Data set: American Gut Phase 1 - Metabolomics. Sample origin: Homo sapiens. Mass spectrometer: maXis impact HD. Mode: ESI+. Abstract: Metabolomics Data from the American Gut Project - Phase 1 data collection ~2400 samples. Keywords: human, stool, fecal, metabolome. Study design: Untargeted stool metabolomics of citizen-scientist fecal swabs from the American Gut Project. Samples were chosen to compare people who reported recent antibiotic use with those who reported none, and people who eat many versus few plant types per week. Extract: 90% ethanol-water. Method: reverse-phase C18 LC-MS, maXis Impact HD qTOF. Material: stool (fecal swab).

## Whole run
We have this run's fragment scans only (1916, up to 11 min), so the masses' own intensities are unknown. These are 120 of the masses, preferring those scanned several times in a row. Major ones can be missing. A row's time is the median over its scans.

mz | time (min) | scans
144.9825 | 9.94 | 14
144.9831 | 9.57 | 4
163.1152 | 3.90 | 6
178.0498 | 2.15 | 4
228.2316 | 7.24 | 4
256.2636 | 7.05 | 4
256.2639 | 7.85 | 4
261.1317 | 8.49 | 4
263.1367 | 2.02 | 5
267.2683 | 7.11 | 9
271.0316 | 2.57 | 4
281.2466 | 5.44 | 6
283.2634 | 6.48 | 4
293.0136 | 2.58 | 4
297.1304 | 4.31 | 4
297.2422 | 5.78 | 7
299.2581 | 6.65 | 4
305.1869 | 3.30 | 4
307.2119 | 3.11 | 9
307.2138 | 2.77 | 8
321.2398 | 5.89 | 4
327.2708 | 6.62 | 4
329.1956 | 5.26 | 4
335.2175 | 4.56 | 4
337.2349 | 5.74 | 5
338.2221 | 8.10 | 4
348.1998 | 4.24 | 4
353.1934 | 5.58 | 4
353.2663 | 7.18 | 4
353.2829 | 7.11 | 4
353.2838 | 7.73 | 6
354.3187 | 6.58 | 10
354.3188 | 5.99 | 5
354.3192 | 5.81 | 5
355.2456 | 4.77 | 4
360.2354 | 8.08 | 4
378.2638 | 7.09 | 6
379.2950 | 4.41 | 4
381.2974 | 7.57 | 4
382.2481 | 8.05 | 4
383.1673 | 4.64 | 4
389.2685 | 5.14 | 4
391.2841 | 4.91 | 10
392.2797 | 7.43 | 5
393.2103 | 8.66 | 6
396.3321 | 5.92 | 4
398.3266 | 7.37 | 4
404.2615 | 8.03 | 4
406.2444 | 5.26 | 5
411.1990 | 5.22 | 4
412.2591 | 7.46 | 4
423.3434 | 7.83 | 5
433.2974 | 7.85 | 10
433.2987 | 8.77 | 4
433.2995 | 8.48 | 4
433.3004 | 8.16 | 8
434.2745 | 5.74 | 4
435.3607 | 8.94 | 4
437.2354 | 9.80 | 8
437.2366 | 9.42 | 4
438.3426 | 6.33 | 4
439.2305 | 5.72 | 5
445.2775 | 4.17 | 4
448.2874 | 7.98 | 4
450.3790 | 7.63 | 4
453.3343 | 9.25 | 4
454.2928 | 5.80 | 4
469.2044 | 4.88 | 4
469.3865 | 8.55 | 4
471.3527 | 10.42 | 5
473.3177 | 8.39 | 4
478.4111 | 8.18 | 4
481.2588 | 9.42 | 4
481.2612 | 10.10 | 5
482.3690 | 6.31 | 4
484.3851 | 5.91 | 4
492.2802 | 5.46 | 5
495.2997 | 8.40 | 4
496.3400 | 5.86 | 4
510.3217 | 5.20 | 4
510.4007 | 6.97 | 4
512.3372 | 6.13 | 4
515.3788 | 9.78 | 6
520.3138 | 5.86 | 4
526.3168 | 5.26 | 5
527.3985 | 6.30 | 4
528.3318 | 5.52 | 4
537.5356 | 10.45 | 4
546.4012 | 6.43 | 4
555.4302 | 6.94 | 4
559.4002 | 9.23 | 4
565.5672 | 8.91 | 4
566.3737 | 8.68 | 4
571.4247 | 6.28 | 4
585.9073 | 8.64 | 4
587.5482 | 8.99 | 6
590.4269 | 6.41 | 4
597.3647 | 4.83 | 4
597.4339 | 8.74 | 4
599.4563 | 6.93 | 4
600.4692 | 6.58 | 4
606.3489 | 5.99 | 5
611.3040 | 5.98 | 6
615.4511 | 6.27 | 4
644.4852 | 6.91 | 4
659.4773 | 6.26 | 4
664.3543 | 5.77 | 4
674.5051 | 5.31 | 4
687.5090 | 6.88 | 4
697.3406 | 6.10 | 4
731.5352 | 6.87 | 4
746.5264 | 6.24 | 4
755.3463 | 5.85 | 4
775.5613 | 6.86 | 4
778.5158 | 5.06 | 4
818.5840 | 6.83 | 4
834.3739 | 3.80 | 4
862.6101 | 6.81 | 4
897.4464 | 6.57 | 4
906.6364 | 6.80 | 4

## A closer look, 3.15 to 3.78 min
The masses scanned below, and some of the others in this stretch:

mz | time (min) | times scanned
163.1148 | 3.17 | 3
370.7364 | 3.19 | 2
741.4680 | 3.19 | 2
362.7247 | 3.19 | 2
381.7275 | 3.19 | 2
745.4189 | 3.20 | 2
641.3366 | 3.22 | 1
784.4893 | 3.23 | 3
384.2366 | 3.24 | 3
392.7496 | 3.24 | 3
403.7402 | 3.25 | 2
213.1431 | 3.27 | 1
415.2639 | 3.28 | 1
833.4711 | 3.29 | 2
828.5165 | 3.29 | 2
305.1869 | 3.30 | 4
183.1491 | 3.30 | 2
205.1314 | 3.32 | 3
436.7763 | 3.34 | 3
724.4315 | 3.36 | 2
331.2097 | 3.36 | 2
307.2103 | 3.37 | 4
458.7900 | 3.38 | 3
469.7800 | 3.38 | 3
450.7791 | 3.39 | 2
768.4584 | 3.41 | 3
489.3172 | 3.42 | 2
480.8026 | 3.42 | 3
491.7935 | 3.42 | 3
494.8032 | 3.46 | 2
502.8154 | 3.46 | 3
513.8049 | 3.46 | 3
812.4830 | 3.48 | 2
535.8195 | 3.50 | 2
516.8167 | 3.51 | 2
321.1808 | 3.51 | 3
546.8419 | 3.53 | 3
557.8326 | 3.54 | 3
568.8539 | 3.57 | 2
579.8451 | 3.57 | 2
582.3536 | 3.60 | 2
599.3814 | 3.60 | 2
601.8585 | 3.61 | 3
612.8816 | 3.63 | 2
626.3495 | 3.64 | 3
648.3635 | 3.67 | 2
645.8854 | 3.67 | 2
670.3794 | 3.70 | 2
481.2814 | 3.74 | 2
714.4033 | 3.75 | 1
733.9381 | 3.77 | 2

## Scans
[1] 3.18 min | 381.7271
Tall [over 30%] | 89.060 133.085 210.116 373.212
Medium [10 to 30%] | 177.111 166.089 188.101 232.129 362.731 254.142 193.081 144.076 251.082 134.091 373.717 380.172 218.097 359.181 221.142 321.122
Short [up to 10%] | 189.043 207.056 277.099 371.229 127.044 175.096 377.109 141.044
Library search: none. Formula: undetermined. By mass alone: 144.076 C5H10N3O2+, 141.044 C9H5N2+, 89.060 C4H9O2+.

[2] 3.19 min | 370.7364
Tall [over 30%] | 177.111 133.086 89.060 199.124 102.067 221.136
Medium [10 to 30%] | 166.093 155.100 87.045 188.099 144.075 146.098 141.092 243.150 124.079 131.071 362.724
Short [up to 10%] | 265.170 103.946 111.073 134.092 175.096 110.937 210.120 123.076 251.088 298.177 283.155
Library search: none. Formula: undetermined. By mass alone: 89.060 C4H9O2+, 87.045 C4H7O2+.

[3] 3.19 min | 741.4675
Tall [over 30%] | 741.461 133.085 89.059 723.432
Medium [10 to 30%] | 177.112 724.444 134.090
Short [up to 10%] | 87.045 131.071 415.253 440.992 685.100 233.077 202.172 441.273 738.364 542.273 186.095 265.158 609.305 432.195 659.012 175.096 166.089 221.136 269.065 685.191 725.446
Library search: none. Formula candidates: C42H65N2O9+, score 0.24. By mass alone: 89.059 C4H9O2+, 87.045 C4H7O2+.

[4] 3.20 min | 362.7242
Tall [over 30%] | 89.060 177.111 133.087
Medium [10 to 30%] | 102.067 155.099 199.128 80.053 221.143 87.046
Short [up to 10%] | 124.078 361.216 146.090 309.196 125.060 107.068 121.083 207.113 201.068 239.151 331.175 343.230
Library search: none. Formula: undetermined. By mass alone: 125.060 C7H9O2+, 89.060 C4H9O2+.

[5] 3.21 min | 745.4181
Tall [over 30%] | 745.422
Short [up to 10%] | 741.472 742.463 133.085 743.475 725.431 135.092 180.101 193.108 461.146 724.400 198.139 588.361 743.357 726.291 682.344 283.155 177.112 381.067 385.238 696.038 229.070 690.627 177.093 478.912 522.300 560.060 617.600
Best ion formula, uncertain: C32H66NaO17+. This scan alone may not settle the call.

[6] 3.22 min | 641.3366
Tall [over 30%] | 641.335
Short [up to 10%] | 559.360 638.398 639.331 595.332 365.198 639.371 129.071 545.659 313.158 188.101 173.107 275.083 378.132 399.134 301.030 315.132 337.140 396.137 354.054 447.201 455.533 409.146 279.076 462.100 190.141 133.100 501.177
Best ion formula, uncertain: C27H54NaO15+. This ion alone may not settle the call.

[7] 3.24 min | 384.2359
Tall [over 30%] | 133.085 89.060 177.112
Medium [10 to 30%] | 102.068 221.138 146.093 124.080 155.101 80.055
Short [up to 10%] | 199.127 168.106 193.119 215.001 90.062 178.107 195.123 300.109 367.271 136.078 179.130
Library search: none. Formula candidates: C20H34NO6+, score 0.10. By mass alone: 89.060 C4H9O2+.

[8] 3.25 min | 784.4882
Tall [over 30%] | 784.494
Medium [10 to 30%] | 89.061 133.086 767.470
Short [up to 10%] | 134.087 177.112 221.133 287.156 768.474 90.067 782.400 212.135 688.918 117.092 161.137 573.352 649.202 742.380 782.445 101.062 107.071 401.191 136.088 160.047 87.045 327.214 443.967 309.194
Best ion formula, uncertain: C34H74NO18+.

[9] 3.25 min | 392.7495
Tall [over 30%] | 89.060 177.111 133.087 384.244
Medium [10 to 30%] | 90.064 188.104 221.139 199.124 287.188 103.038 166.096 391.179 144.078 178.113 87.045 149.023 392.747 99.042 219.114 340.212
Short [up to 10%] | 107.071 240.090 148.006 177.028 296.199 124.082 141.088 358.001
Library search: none. Formula: undetermined. By mass alone: 133.087 C6H13O3+, 107.071 C4H11O3+, 103.038 C4H7O3+, 89.060 C4H9O2+.

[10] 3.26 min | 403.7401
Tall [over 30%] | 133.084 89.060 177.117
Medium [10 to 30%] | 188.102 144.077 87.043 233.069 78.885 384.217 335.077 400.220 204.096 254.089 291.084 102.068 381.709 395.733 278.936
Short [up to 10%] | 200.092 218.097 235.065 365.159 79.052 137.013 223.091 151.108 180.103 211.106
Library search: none. Formula: undetermined. By mass alone: 89.060 C4H9O2+, 87.043 C4H7O2+.

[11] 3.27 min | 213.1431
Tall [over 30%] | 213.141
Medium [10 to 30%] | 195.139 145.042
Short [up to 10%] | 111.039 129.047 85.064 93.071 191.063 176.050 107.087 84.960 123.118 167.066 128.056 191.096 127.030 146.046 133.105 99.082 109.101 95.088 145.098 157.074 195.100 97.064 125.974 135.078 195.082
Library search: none. Formula: undetermined. By mass alone: 109.101 C8H13+.

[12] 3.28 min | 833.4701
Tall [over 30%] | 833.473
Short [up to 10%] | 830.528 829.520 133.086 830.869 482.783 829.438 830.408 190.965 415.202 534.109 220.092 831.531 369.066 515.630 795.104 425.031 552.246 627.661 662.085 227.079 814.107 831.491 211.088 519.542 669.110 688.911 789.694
Best ion formula, uncertain: C36H74NaO19+. This ion alone may not settle the call.

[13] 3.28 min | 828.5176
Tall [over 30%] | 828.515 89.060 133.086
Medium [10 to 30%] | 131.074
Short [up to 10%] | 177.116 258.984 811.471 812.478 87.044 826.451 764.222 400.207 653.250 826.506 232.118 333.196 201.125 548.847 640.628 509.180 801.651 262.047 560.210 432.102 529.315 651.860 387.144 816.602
[M+NH4]+ of C36H74O19, probably OCCOCCOCCOCCOCCOCCOCCOCCOCCOCCOCCOCCOCCOCCOCCOCCOCCOCCO.

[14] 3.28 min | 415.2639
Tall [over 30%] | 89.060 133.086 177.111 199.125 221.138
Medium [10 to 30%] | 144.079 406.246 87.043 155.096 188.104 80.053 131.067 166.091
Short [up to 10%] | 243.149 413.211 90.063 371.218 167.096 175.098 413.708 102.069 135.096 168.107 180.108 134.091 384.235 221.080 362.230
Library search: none. Formula: undetermined. By mass alone: 133.086 C6H13O3+, 89.060 C4H9O2+, 87.043 C4H7O2+.

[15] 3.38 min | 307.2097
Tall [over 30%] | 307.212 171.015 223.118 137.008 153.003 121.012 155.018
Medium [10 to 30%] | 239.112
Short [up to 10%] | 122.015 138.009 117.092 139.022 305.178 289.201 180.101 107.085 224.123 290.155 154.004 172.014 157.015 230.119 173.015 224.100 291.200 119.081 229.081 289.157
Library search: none. Formula: undetermined. By mass alone: 119.081 C4H11N2O2+, 107.085 C8H11+.

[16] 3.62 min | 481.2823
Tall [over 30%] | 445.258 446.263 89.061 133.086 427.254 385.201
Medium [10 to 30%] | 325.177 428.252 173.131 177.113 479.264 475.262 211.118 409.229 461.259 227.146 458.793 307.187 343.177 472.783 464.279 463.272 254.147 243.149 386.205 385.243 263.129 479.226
Best ion formula, uncertain: C26H41O8+. This scan alone may not settle the call.

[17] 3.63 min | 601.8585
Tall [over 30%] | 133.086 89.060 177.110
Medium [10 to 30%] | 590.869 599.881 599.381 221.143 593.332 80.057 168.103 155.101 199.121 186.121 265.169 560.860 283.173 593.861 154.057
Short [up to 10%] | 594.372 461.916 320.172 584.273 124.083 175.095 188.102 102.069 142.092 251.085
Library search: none. Formula: undetermined. By mass alone: 133.086 C6H13O3+, 89.060 C4H9O2+.

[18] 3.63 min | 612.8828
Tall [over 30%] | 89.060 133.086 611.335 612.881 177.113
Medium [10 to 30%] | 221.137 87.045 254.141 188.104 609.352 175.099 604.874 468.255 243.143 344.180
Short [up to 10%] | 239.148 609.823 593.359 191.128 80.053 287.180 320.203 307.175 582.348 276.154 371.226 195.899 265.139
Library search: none. Formula: undetermined. By mass alone: 133.086 C6H13O3+, 89.060 C4H9O2+.

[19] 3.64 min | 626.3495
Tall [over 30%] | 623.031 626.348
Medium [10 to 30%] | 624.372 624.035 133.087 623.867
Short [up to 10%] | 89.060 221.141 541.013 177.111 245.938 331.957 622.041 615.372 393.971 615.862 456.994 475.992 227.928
Best ion formula, uncertain: C30H53NNaO11+. This ion alone may not settle the call. Some main peaks are unassigned, so the spectrum may be mixed.

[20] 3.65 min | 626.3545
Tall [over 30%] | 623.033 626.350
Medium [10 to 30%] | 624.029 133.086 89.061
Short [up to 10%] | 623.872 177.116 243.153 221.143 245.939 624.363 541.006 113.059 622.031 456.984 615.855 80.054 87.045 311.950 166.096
Best ion formula, uncertain: C30H53NNaO11+. This ion alone may not settle the call. Some main peaks are unassigned, so the spectrum may be mixed.

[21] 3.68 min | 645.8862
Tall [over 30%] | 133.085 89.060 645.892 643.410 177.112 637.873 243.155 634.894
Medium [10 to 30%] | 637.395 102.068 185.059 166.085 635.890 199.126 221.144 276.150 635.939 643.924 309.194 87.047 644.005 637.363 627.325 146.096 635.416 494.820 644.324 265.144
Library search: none. Formula: undetermined. By mass alone: 146.096 C10H12N+, 89.060 C4H9O2+.

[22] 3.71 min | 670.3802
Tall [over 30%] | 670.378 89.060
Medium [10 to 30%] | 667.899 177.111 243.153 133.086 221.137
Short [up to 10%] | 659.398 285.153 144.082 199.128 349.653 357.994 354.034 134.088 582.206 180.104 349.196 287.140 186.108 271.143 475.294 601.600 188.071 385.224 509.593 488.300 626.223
Best ion formula, uncertain: C32H57NNaO12+. This ion alone may not settle the call.

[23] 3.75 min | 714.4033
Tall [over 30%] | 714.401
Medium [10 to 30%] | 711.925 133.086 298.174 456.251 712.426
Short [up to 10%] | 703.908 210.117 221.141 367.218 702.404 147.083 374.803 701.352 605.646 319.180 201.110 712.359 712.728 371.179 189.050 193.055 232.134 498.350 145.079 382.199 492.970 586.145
Best ion formula, uncertain: C34H61NNaO13+. This ion alone may not settle the call.

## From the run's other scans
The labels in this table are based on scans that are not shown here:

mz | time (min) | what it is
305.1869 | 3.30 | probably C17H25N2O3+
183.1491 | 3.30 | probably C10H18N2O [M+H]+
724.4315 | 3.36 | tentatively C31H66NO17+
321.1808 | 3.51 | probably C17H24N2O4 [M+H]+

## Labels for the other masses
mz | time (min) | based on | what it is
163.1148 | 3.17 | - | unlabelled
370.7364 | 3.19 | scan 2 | unlabelled
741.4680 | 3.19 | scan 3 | unlabelled
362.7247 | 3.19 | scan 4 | unlabelled
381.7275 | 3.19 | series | probably a PEG-type polymer or detergent, in a series with steps of C2H4O
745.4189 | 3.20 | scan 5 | tentatively C32H66NaO17+
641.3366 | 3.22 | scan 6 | tentatively C27H54NaO15+
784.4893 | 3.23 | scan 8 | tentatively C34H74NO18+
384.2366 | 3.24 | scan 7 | unlabelled
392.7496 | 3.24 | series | probably a PEG-type polymer or detergent, in a series with steps of C2H4O
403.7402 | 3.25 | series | probably a PEG-type polymer or detergent, in a series with steps of C2H4O
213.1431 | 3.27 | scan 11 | unlabelled
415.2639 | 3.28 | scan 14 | unlabelled
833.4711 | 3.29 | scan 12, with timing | probably [M+Na]+ of the molecule that gives 828.5165 (C36H74O19), usually a lab contaminant
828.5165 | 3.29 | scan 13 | likely OCCOCCOCCOCCOCCOCCOCCOCCOCCOCCOCCOCCOCCOCCOCCOCCOCCOCCO, C36H74O19 [M+NH4]+, usually a lab contaminant
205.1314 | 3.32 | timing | probably [M+Na]+ of the molecule that gives 183.1491 (C10H18N2O)
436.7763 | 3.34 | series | probably a PEG-type polymer or detergent, in a series with steps of C2H4O
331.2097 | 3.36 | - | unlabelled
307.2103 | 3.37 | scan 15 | unlabelled
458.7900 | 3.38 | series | probably a PEG-type polymer or detergent, in a series with steps of C2H4O
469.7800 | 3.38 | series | probably a PEG-type polymer or detergent, in a series with steps of C2H4O
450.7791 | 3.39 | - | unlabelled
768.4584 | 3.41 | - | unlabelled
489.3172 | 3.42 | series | probably a PEG-type polymer or detergent, in a series with steps of C2H4O
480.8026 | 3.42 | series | probably a PEG-type polymer or detergent, in a series with steps of C2H4O
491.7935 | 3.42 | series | probably a PEG-type polymer or detergent, in a series with steps of C2H4O
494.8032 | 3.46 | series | probably a PEG-type polymer or detergent, in a series with steps of C2H4O
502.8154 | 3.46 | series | probably a PEG-type polymer or detergent, in a series with steps of C2H4O
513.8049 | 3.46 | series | probably a PEG-type polymer or detergent, in a series with steps of C2H4O
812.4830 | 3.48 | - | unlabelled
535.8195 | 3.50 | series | probably a PEG-type polymer or detergent, in a series with steps of C2H4O
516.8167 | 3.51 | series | probably a PEG-type polymer or detergent, in a series with steps of C2H4O
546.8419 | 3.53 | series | probably a PEG-type polymer or detergent, in a series with steps of C2H4O
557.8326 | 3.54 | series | probably a PEG-type polymer or detergent, in a series with steps of C2H4O
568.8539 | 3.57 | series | probably a PEG-type polymer or detergent, in a series with steps of C2H4O
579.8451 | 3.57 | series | probably a PEG-type polymer or detergent, in a series with steps of C2H4O
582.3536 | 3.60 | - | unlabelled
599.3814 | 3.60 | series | probably a PEG-type polymer or detergent, in a series with steps of C2H4O
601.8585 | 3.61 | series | probably a PEG-type polymer or detergent, in a series with steps of C2H4O
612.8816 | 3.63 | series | probably a PEG-type polymer or detergent, in a series with steps of C2H4O
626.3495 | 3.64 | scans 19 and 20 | tentatively C30H53NNaO11+ (the spectrum may be mixed), in a PEG-type series, so probably a contaminant
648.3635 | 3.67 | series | probably a PEG-type polymer or detergent, in a series with steps of C2H4O
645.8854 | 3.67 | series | probably a PEG-type polymer or detergent, in a series with steps of C2H4O
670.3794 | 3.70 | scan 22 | tentatively C32H57NNaO12+, in a PEG-type series, so probably a contaminant
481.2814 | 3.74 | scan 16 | tentatively C26H41O8+
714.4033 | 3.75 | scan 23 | tentatively C34H61NNaO13+, in a PEG-type series, so probably a contaminant
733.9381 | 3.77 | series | probably a PEG-type polymer or detergent, in a series with steps of C2H4O

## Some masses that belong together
- At 3.29 min, 2 masses probably come from one molecule, likely OCCOCCOCCOCCOCCOCCOCCOCCOCCOCCOCCOCCOCCOCCOCCOCCOCCOCCO (C36H74O19), usually a lab contaminant: 828.5165 [M+NH4]+ and 833.4711 [M+Na]+.
- At 3.30 min, 2 masses probably come from one molecule, C10H18N2O: 183.1491 [M+H]+ and 205.1314 [M+Na]+.